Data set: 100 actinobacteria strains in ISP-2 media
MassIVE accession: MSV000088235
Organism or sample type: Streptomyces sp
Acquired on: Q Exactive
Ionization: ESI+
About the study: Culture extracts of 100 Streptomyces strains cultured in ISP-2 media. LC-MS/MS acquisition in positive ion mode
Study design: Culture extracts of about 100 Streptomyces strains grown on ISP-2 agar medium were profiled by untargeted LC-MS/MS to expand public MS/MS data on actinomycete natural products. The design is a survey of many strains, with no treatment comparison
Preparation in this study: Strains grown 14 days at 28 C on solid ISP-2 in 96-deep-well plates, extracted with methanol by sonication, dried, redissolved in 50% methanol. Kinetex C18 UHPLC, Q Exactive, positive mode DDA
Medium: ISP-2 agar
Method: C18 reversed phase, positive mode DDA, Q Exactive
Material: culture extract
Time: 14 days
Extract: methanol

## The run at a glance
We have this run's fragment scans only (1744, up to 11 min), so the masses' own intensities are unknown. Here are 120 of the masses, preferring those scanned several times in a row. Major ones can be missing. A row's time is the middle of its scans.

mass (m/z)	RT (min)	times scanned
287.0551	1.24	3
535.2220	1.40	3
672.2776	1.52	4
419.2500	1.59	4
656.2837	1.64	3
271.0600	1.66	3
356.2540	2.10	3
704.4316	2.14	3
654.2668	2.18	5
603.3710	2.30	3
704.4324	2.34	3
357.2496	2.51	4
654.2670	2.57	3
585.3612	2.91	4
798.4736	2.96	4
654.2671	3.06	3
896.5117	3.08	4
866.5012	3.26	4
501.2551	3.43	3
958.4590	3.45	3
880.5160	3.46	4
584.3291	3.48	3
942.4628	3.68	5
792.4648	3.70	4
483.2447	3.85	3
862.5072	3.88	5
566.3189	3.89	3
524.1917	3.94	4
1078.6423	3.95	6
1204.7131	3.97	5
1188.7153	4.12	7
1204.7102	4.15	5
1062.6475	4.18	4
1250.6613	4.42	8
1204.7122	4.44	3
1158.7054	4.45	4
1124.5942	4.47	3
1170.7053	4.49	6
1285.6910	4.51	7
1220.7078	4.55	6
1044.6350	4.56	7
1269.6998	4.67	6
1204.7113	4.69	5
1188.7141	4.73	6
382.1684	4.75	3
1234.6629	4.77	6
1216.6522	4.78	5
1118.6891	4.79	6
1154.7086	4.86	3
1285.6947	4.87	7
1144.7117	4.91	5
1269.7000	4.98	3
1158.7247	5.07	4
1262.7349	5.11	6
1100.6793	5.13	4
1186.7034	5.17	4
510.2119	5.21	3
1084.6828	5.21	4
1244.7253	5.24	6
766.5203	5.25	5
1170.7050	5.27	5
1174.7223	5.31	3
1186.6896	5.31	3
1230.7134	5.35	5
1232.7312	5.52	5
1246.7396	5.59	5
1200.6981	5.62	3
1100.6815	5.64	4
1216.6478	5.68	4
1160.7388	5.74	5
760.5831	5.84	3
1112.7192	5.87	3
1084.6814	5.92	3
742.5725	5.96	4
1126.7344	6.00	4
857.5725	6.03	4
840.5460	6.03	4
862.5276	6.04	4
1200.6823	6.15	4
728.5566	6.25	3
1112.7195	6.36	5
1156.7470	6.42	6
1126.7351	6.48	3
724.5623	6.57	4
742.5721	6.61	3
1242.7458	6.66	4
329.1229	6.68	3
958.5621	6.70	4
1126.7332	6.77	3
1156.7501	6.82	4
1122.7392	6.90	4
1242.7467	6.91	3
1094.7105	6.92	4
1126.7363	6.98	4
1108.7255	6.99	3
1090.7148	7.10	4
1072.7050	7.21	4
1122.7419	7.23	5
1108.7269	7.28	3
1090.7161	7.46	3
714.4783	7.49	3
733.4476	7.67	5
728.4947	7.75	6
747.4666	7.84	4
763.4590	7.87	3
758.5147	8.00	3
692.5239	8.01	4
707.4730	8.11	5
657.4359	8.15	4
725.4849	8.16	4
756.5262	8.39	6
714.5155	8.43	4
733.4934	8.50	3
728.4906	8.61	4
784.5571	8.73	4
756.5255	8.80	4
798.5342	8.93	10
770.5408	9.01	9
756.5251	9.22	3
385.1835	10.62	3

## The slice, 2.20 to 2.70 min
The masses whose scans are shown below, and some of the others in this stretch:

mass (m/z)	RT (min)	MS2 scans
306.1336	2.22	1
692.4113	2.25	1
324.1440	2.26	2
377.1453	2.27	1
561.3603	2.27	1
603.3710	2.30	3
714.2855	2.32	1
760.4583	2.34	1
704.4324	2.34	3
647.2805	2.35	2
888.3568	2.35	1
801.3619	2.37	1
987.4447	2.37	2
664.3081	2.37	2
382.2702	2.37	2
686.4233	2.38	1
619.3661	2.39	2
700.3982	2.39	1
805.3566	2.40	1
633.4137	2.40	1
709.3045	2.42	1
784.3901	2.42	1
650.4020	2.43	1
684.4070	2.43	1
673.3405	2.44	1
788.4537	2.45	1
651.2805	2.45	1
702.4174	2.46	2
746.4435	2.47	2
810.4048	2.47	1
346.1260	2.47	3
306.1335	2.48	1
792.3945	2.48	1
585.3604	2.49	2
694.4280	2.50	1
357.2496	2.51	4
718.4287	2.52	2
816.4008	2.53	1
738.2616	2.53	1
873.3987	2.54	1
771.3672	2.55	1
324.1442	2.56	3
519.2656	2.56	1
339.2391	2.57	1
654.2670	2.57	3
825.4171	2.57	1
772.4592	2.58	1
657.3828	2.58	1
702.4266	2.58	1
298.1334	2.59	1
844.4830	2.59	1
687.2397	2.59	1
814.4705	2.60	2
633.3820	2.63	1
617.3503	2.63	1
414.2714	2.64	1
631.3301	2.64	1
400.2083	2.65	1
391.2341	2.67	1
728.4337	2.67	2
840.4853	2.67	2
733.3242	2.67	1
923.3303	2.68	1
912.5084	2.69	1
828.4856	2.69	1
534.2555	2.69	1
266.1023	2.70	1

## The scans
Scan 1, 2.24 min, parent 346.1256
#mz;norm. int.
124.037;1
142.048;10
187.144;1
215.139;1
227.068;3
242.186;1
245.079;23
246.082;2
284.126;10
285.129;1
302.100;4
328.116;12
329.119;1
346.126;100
Ion C16H21NNaO6+, likely [M+Na]+ of C16H21NO6; structure open.
Fragment ions: 142.048: C4H9NNaO3+ | 227.068: C12H12NaO3+ (C4H9NO3 lost) | 245.079: C12H14NaO4+ (C4H7NO2 lost) | 284.126: C15H19NNaO3+ (CH2O3 lost) | 302.100: C14H17NNaO5+ (C2H4O lost) | 328.116: C16H19NNaO5+ (H2O lost) | 346.126: precursor

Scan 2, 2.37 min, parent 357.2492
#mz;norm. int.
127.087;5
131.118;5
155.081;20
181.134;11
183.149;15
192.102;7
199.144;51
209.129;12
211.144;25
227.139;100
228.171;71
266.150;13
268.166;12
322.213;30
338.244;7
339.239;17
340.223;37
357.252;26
Ion C17H33N4O4+, likely [M+H]+ of C17H32N4O4; structure open. Likely class: Carboxylic acids and derivatives.
Fragment ions: 127.087: C6H11N2O+ | 131.118: C6H15N2O+ | 155.081: C7H11N2O2+ | 181.134: C10H17N2O+ (C7H16N2O3 lost) | 183.149: C10H19N2O+ (C7H14N2O3 lost) | 192.102: C11H14NO2+ | 199.144: C10H19N2O2+ (C7H14N2O2 lost) | 209.129: C11H17N2O2+ (C6H16N2O2 lost) | 211.144: C11H19N2O2+ (C6H14N2O2 lost) | 227.139: C11H19N2O3+ (C6H14N2O lost) | 228.171: C11H22N3O2+ (C6H11NO2 lost) | 268.166: C13H22N3O3+ (C4H11NO lost) | 322.213: C17H28N3O3+ (H2O + NH3 lost) | 339.239: C17H31N4O3+ (H2O lost) | 340.223: C17H30N3O4+ (NH3 lost) | 357.252: precursor

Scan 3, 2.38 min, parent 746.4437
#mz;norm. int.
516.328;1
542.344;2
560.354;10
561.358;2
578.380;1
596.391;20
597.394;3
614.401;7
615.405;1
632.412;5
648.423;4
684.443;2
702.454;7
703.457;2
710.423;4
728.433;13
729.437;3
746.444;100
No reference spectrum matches. Formula candidates: C36H64N3O13+, score 0.27; C48H60NO6+, score 0.15. Mass differences fit H2O to 728.433, 2 H2O to 710.423, CO2 to 702.454, C5H8O4 to 614.401.

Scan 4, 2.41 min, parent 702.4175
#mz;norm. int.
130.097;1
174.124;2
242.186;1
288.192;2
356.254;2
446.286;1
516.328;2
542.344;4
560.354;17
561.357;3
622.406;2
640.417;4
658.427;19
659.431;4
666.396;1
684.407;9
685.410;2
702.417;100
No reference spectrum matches. Formula candidates: C34H60N3O12+, score 0.30. Mass differences fit H2O to 684.407, CO2 to 658.427. Small ions: 174.124 C7H16N3O2+, 130.097 C5H12N3O+.

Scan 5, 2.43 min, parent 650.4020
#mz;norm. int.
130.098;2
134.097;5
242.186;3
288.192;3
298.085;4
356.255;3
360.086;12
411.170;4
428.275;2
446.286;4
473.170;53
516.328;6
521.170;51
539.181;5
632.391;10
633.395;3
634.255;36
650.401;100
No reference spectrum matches. No confident formula. Mass differences fit H2O to 632.391. Small ions: 134.097 C9H12N+.

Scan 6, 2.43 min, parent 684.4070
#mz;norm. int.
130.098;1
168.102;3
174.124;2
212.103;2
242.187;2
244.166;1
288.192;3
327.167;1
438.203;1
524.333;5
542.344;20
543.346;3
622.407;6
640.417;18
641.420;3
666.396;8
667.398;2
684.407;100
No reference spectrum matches. Formula candidates: C35H54N7O7+, score 0.10. Mass differences fit H2O to 666.396, CO2 to 640.417. Small ions: 174.124 C7H16N3O2+, 130.098 C5H12N3O+.

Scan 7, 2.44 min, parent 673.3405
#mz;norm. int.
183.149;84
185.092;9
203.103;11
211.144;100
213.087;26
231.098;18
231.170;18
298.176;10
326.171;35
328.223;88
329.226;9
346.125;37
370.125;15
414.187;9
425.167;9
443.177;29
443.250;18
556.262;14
Ion formula probably C29H49N6O12+.
Fragment ions: 183.149: C10H19N2O+ | 185.092: C8H13N2O3+ | 203.103: C8H15N2O4+ | 211.144: C11H19N2O2+ | 213.087: C9H13N2O4+ | 231.098: C9H15N2O5+ | 231.170: C11H23N2O3+ | 298.176: C14H24N3O4+ | 326.171: C15H24N3O5+ | 328.223: C16H30N3O4+ | 346.125: C13H20N3O8+ | 370.125: C15H20N3O8+ | 414.187: C18H28N3O8+ | 443.177: C18H27N4O9+ | 556.262: C24H38N5O10+ (C5H11NO2 lost)

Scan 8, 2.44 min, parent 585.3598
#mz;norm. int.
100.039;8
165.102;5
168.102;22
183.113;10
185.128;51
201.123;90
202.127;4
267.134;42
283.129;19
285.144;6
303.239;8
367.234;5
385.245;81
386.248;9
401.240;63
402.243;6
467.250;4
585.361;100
Formula C27H48N6O8, ion [M+H]+. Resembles dehydroxynocardamine (O=C1CCC(=O)NCCCCCN(O)C(=O)CCC(=O)NCCCCCN(O)C(=O)CCC(=O)NCCCCCN1) but not peak for peak; possibly an isomer.
Fragment ions: 100.039: C4H6NO2+ | 165.102: C9H13N2O+ | 168.102: C9H14NO2+ | 183.113: C9H15N2O2+ | 185.128: C9H17N2O2+ | 201.123: C9H17N2O3+ | 267.134: C13H19N2O4+ | 283.129: C13H19N2O5+ | 285.144: C13H21N2O5+ | 303.239: C14H31N4O3+ | 385.245: C18H33N4O5+ | 401.240: C18H33N4O6+ (C9H16N2O2 lost) | 467.250: C22H35N4O7+ (C5H14N2O lost) | 585.361: precursor

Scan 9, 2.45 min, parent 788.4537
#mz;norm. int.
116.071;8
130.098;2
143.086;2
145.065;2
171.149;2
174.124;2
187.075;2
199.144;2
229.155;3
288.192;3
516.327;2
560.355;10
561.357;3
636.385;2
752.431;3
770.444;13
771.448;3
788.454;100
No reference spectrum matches. No confident formula. Mass differences fit H2O to 770.444, 2 H2O to 752.431. Small ions: 174.124 C7H16N3O2+, 171.149 C9H19N2O+, 143.086 C11H11+, 130.098 C5H12N3O+, 116.071 C5H10NO2+.

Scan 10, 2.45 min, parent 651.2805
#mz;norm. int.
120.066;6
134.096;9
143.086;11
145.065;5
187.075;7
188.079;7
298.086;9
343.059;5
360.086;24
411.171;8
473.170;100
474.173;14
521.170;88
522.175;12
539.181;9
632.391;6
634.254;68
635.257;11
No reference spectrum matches. Formula candidates: C37H39N4O7+, score 0.58. Under C37H39N4O7+: assigned ions: 634.254 C37H36N3O7+, 539.181 C31H27N2O7+, 521.170 C31H25N2O6+, 473.170 C27H25N2O6+, 411.171 C26H23N2O3+, 360.086 C21H14NO5+, 343.059 C21H11O5+, 298.086 C20H12NO2+, 187.075 C12H11O2+, 145.065 C10H9O+, 143.086 C11H11+, 134.096 C9H12N+, 120.066 C4H10NO3+. Mass differences fit NH3 to 634.254.

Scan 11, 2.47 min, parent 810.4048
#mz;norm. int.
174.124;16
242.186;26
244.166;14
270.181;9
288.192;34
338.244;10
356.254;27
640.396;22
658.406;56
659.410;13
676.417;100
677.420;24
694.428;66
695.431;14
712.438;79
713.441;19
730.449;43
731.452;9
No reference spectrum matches. No confident formula. Mass differences fit SO3 to 730.449. Small ions: 174.124 C7H16N3O2+.

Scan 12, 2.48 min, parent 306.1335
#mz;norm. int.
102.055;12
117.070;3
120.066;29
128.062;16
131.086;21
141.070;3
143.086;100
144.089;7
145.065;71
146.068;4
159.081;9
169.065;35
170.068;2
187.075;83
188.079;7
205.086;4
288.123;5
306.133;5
The ion is C16H20NO5+.
Fragment ions: 102.055: C4H8NO2+ | 120.066: C4H10NO3+ (C12H10O2 lost) | 128.062: C10H8+• | 131.086: C10H11+ (C6H9NO5 lost) | 143.086: C11H11+ (C5H9NO5 lost) | 145.065: C10H9O+ (C6H11NO4 lost) | 159.081: C11H11O+ (C5H9NO4 lost) | 169.065: C12H9O+ (C4H11NO4 lost) | 187.075: C12H11O2+ (C4H9NO3 lost) | 288.123: C16H18NO4+ (H2O lost) | 306.133: precursor

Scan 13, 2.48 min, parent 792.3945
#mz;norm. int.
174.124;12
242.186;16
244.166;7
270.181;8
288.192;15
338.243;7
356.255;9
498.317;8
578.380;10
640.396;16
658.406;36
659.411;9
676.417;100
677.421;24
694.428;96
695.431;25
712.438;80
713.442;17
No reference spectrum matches. No confident formula. Mass differences fit SO3 to 712.438. Small ions: 174.124 C7H16N3O2+.

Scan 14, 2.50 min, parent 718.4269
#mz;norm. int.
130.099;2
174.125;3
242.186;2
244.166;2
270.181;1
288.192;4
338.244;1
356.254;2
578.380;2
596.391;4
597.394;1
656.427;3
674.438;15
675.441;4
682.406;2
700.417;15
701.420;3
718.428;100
Ion formula probably C38H60N3O10+.
Fragment ions: 242.186: C12H24N3O2+ | 244.166: C11H22N3O3+ | 270.181: C13H24N3O3+ | 288.192: C13H26N3O4+ | 338.244: C18H32N3O3+ | 356.254: C18H34N3O4+ | 578.380: C31H52N3O7+ (C7H8O3 lost) | 596.391: C31H54N3O8+ (C7H6O2 lost) | 656.427: C37H58N3O7+ (CH2O3 lost) | 674.438: C37H60N3O8+ (CO2 lost) | 682.406: C38H56N3O8+ (2 H2O lost) | 700.417: C38H58N3O9+ (H2O lost) | 718.428: precursor

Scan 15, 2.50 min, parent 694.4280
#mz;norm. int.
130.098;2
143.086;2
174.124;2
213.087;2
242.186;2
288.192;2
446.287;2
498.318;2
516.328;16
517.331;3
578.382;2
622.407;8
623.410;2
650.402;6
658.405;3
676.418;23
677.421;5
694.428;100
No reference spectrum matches. Formula candidates: C36H60N3O10+, score 0.37. Mass differences fit H2O to 676.418. Small ions: 174.124 C7H16N3O2+, 143.086 C11H11+, 130.098 C5H12N3O+.

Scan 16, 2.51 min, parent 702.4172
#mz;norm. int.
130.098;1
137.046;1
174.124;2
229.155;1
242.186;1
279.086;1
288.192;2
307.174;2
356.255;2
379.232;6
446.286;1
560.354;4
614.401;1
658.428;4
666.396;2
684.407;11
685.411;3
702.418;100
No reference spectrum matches. Formula candidates: C34H60N3O12+, score 0.38. Mass differences fit H2O to 684.407, 2 H2O to 666.396, CO2 to 658.428. Small ions: 174.124 C7H16N3O2+, 137.046 C5H5N4O+, 130.098 C5H12N3O+.

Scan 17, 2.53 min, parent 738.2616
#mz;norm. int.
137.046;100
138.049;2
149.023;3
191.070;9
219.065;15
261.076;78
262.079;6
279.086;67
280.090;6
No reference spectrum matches. Formula candidates: C35H40N5O13+, score 0.11. Small ions: 137.046 C5H5N4O+.

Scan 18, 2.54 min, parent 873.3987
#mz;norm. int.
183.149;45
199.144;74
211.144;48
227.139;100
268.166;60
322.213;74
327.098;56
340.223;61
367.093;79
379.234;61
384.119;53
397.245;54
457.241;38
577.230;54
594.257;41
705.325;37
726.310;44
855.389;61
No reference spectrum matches. No confident formula. Mass differences fit H2O to 855.389.

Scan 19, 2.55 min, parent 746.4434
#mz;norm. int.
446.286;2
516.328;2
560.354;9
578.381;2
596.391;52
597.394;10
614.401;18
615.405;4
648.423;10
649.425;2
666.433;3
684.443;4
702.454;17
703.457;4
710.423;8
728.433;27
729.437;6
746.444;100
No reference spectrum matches. Formula candidates: C36H64N3O13+, score 0.29; C48H60NO6+, score 0.23. Mass differences fit H2O to 728.433, 2 H2O to 710.423, CO2 to 702.454, C5H8O4 to 614.401.

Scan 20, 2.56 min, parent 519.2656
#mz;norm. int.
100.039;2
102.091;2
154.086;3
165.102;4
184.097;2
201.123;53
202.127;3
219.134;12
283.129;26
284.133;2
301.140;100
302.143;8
Ion C22H39N4O10+, likely [M+H]+ of C22H38N4O10; structure open. Likely class: Fatty Acyls.
Structure candidates for C22H38N4O10 [M+H]+, most likely first: O=C(O)CCC(=O)NCCCCCN(O)C(=O)CCC(=O)NCCCCCN(O)C(=O)CCC(=O)O (in silico) (0.22) | none of these (0.78)
Fragment ions: 165.102: C9H13N2O+ | 201.123: C9H17N2O3+ | 219.134: C9H19N2O4+ | 283.129: C13H19N2O5+ | 301.140: C13H21N2O6+

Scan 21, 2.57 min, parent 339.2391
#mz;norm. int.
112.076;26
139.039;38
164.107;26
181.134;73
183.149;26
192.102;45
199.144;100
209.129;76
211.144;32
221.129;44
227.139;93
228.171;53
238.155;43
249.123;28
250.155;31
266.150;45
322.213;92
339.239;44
Comes out with scan 2, and the two masses fit one molecule, C17H32N4O4, as [M+H]+ there and [M+H-H2O]+ here. So this ion is probably C17H31N4O3+.
Fragment ions: 112.076: C6H10NO+ | 139.039: C7H7O3+ | 164.107: C10H14NO+ (C7H17N3O2 lost) | 181.134: C10H17N2O+ (C7H14N2O2 lost) | 183.149: C10H19N2O+ (C7H12N2O2 lost) | 192.102: C11H14NO2+ (C6H17N3O lost) | 199.144: C10H19N2O2+ (C7H12N2O lost) | 209.129: C11H17N2O2+ (C6H14N2O lost) | 211.144: C11H19N2O2+ (C6H12N2O lost) | 221.129: C12H17N2O2+ (C5H14N2O lost) | 227.139: C11H19N2O3+ (C6H12N2 lost) | 228.171: C11H22N3O2+ (C6H9NO lost) | 238.155: C12H20N3O2+ (C5H11NO lost) | 250.155: C13H20N3O2+ (C4H11NO lost) | 266.150: C13H20N3O3+ (C4H11N lost) | 322.213: C17H28N3O3+ (NH3 lost) | 339.239: precursor

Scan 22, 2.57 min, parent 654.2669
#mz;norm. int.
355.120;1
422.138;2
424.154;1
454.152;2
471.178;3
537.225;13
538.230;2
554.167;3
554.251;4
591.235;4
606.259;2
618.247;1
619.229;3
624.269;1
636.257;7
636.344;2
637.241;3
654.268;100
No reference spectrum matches. Formula candidates: C34H44N3O6S2+, score 0.13. Mass differences fit NH3 to 637.241, H2O to 636.257, H2O + NH3 to 619.229, 2 H2O to 618.247.

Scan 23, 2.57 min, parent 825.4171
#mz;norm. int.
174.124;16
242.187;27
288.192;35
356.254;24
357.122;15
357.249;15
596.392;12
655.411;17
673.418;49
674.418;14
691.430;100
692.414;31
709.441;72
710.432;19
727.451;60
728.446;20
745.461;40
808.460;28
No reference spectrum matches. No confident formula. Mass differences fit SO3 to 745.461. Small ions: 174.124 C7H16N3O2+.

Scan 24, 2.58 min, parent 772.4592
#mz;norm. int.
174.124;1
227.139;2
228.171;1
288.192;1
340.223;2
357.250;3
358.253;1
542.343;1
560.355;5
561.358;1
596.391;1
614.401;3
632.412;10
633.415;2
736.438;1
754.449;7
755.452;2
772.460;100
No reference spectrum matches. No confident formula. Mass differences fit H2O to 754.449. Small ions: 174.124 C7H16N3O2+.

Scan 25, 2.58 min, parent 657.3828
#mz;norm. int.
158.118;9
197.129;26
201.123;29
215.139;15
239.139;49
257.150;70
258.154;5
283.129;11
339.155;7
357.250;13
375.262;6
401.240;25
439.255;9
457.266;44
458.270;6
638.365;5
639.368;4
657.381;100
Ion C30H53N6O10+, likely [M+H]+ of C30H52N6O10; structure open.
Fragment ions: 158.118: C8H16NO2+ | 197.129: C10H17N2O2+ | 201.123: C9H17N2O3+ | 215.139: C10H19N2O3+ | 239.139: C12H19N2O3+ | 257.150: C12H21N2O4+ | 283.129: C13H19N2O5+ | 357.250: C17H33N4O4+ | 401.240: C18H33N4O6+ | 457.266: C21H37N4O7+ | 657.381: precursor

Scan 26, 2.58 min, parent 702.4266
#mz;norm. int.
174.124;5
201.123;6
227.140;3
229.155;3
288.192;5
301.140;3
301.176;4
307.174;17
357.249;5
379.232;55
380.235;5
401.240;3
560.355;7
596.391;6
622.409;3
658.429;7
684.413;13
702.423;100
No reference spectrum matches. Formula candidates: C33H60N5O11+, score 0.09. Small ions: 174.124 C7H16N3O2+.

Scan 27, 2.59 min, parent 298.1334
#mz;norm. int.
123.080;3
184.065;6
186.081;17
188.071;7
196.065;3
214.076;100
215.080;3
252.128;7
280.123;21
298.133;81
Ion formula probably C12H20N5O2S+. Another ion of the same compound would help confirm this.
Fragment ions: 184.065: C6H10N5S+ (C6H10O2 lost) | 186.081: C6H12N5S+ (C6H8O2 lost) | 214.076: C7H12N5OS+ (C5H8O lost) | 252.128: C11H18N5S+ (CH2O2 lost) | 280.123: C12H18N5OS+ (H2O lost) | 298.133: precursor

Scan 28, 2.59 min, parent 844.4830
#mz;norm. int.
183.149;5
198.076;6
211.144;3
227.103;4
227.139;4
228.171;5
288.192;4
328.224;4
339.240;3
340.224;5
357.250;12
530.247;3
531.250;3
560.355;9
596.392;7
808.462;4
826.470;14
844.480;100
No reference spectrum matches. No confident formula. Mass differences fit 2 H2O to 808.462.

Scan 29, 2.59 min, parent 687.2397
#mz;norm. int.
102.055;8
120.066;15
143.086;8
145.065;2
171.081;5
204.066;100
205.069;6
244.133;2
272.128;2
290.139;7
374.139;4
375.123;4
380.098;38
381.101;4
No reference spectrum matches. Formula candidates: C33H39N2O14+, score 0.26. Small ions: 143.086 C11H11+, 120.066 C4H10NO3+, 102.055 C4H8NO2+.

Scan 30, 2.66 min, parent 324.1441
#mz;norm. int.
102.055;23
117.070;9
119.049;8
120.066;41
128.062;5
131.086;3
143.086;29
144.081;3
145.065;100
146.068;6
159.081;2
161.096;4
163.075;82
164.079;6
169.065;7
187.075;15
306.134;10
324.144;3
Ion C16H22NO6+, likely [M+H]+ of C16H21NO6; structure open.
Fragment ions: 102.055: C4H8NO2+ | 117.070: C9H9+ | 119.049: C8H7O+ | 120.066: C4H10NO3+ | 143.086: C11H11+ (C5H11NO6 lost) | 145.065: C10H9O+ (C6H13NO5 lost) | 163.075: C10H11O2+ (C6H11NO4 lost) | 169.065: C12H9O+ | 187.075: C12H11O2+ (C4H11NO4 lost) | 306.134: C16H20NO5+ (H2O lost) | 324.144: precursor

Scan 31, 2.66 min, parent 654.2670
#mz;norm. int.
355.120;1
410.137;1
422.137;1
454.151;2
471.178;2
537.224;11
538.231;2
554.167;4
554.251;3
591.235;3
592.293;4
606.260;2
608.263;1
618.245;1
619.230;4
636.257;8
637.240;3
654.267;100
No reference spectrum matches. No confident formula. Mass differences fit NH3 to 637.240, H2O to 636.257, H2O + NH3 to 619.230, 2 H2O to 618.245.

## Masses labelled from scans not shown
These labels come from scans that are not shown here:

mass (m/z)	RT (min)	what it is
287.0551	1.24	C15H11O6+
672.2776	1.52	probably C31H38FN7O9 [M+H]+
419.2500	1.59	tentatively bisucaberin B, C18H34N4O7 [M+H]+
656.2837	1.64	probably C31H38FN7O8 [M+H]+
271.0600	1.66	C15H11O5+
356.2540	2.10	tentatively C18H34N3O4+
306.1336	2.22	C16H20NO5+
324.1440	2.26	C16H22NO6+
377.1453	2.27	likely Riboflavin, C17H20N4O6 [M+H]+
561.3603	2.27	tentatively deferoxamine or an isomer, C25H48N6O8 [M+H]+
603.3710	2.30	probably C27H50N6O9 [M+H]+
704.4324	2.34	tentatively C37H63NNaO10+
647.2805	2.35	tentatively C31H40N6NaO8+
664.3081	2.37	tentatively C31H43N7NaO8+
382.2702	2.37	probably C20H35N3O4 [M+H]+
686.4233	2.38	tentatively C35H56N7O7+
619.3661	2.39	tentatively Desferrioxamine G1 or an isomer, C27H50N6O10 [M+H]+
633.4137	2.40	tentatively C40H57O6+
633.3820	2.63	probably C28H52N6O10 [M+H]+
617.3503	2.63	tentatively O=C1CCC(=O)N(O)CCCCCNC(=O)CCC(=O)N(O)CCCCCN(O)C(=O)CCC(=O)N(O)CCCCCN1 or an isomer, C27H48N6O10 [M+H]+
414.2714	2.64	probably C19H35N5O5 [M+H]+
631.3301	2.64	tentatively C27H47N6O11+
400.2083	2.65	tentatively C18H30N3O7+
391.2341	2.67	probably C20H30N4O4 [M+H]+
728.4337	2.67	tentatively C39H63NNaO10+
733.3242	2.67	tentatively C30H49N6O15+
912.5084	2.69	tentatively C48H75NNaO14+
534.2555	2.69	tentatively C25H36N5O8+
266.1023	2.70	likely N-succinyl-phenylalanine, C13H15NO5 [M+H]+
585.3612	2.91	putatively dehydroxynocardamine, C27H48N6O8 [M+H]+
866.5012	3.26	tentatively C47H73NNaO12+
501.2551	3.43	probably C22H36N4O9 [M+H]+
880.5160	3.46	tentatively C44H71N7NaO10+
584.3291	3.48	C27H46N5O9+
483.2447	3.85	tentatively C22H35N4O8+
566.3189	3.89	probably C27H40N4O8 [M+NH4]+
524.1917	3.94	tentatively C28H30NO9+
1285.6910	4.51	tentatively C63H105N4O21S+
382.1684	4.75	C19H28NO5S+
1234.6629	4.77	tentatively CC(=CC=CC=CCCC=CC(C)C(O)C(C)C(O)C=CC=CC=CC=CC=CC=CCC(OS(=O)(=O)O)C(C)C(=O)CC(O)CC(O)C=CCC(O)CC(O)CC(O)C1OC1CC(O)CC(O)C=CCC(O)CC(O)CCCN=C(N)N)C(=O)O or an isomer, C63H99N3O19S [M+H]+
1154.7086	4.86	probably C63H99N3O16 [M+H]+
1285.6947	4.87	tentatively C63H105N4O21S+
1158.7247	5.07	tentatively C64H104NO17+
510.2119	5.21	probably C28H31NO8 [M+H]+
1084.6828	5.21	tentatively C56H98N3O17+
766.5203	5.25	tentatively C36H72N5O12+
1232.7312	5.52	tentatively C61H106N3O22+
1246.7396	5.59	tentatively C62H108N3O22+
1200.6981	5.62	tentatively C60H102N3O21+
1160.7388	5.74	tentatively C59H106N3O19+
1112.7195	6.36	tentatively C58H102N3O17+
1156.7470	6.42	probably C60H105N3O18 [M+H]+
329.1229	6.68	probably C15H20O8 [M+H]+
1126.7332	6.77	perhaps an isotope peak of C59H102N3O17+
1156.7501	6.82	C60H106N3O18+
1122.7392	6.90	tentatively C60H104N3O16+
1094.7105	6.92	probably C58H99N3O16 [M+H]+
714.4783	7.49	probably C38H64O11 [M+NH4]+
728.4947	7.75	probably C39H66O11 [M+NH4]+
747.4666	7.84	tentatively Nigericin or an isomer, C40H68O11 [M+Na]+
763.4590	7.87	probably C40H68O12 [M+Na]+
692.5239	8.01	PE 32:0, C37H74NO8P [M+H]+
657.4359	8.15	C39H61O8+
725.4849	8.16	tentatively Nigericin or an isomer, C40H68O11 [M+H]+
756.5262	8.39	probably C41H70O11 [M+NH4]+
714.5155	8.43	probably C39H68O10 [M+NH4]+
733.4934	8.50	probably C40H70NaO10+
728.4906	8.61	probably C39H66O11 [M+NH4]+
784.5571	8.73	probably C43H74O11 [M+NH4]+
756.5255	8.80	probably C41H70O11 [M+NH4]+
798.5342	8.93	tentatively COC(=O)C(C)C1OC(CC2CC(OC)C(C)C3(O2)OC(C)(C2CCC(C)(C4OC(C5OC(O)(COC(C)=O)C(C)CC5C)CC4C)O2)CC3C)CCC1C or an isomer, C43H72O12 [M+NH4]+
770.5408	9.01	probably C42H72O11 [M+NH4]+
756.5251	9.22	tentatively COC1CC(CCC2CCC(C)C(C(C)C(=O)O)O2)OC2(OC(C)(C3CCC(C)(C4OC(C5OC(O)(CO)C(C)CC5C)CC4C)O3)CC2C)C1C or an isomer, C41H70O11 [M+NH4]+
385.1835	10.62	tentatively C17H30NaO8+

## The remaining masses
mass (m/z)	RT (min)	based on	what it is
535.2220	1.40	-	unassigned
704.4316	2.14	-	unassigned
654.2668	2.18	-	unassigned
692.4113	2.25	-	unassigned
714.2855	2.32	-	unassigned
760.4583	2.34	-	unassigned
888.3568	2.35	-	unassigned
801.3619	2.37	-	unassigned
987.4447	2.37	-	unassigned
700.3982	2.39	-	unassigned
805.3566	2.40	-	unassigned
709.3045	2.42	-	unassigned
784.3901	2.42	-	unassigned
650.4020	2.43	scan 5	unassigned
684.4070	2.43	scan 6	unassigned
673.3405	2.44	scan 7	tentatively C29H49N6O12+
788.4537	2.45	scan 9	unassigned
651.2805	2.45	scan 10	unassigned
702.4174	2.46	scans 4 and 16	unassigned
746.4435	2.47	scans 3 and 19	unassigned
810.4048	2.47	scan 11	unassigned
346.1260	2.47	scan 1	probably C16H21NO6 [M+Na]+
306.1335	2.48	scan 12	C16H20NO5+
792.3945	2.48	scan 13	unassigned
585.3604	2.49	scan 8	tentatively dehydroxynocardamine or an isomer, C27H48N6O8 [M+H]+
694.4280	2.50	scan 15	unassigned
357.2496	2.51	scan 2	probably C17H32N4O4 [M+H]+
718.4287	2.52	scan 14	tentatively C38H60N3O10+
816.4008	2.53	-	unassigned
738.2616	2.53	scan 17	unassigned
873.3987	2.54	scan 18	unassigned
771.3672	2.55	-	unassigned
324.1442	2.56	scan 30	probably C16H21NO6 [M+H]+
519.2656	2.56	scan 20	probably C22H38N4O10 [M+H]+
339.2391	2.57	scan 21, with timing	probably [M+H-H2O]+ of the molecule that gives 357.2496 (C17H32N4O4)
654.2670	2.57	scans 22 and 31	unassigned
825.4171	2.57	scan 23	unassigned
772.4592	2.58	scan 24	unassigned
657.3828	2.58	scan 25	probably C30H52N6O10 [M+H]+
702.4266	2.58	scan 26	unassigned
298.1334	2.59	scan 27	tentatively C12H20N5O2S+
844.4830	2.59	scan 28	unassigned
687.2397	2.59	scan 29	unassigned
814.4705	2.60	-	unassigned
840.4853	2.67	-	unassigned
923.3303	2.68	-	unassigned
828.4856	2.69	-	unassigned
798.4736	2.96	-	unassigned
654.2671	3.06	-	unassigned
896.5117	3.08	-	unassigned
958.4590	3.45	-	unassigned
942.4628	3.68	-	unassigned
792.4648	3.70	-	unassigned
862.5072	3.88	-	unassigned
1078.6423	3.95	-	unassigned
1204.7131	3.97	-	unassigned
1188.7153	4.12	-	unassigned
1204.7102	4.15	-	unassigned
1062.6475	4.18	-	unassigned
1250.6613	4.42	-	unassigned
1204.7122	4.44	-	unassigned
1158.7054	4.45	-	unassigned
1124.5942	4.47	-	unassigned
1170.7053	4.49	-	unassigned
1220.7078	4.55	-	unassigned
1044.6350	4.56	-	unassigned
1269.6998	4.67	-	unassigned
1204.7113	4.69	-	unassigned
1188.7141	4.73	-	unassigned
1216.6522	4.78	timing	probably [M+H-H2O]+ of the molecule that gives 1234.6629 (C63H99N3O19S)
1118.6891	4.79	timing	probably [M+H-2H2O]+ of the molecule that gives 1154.7086 (C63H99N3O16)
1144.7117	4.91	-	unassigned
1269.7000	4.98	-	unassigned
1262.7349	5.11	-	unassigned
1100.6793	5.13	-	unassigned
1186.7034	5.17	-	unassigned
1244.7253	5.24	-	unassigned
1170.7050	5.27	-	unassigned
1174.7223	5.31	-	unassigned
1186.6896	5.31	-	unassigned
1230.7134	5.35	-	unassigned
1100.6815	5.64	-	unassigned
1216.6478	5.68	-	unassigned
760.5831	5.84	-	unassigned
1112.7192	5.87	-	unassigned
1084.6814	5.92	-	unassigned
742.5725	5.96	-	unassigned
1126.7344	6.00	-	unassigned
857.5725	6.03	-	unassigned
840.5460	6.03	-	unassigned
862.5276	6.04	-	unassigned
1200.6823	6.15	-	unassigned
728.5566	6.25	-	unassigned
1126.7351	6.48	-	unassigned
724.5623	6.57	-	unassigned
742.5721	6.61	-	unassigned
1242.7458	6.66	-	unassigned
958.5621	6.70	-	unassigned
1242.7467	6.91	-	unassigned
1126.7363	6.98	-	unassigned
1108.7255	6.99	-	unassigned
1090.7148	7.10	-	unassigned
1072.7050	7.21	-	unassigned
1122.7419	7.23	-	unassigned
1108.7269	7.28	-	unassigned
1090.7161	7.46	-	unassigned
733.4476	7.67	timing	probably [M+Na]+ of the molecule that gives 728.4947 (C39H66O11)
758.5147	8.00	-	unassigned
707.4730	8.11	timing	probably [M+H-H2O]+ of the molecule that gives 725.4849 (tentatively Nigericin or an isomer)

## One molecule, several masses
- At 2.51 min, 2 masses probably come from one molecule, C17H32N4O4: 357.2496 [M+H]+ and 339.2391 [M+H-H2O]+.
- At 4.77 min, 2 masses probably come from one molecule, tentatively CC(=CC=CC=CCCC=CC(C)C(O)C(C)C(O)C=CC=CC=CC=CC=CC=CCC(OS(=O)(=O)O)C(C)C(=O)CC(O)CC(O)C=CCC(O)CC(O)CC(O)C1OC1CC(O)CC(O)C=CCC(O)CC(O)CCCN=C(N)N)C(=O)O or an isomer (C63H99N3O19S): 1234.6629 [M+H]+ and 1216.6522 [M+H-H2O]+.
- At 4.86 min, 2 masses probably come from one molecule, C63H99N3O16: 1154.7086 [M+H]+ and 1118.6891 [M+H-2H2O]+.
- At 7.75 min, 2 masses probably come from one molecule, C39H66O11: 728.4947 [M+NH4]+ and 733.4476 [M+Na]+.
- At 8.16 min, 2 masses probably come from one molecule, tentatively Nigericin or an isomer (C40H68O11): 725.4849 [M+H]+ and 707.4730 [M+H-H2O]+.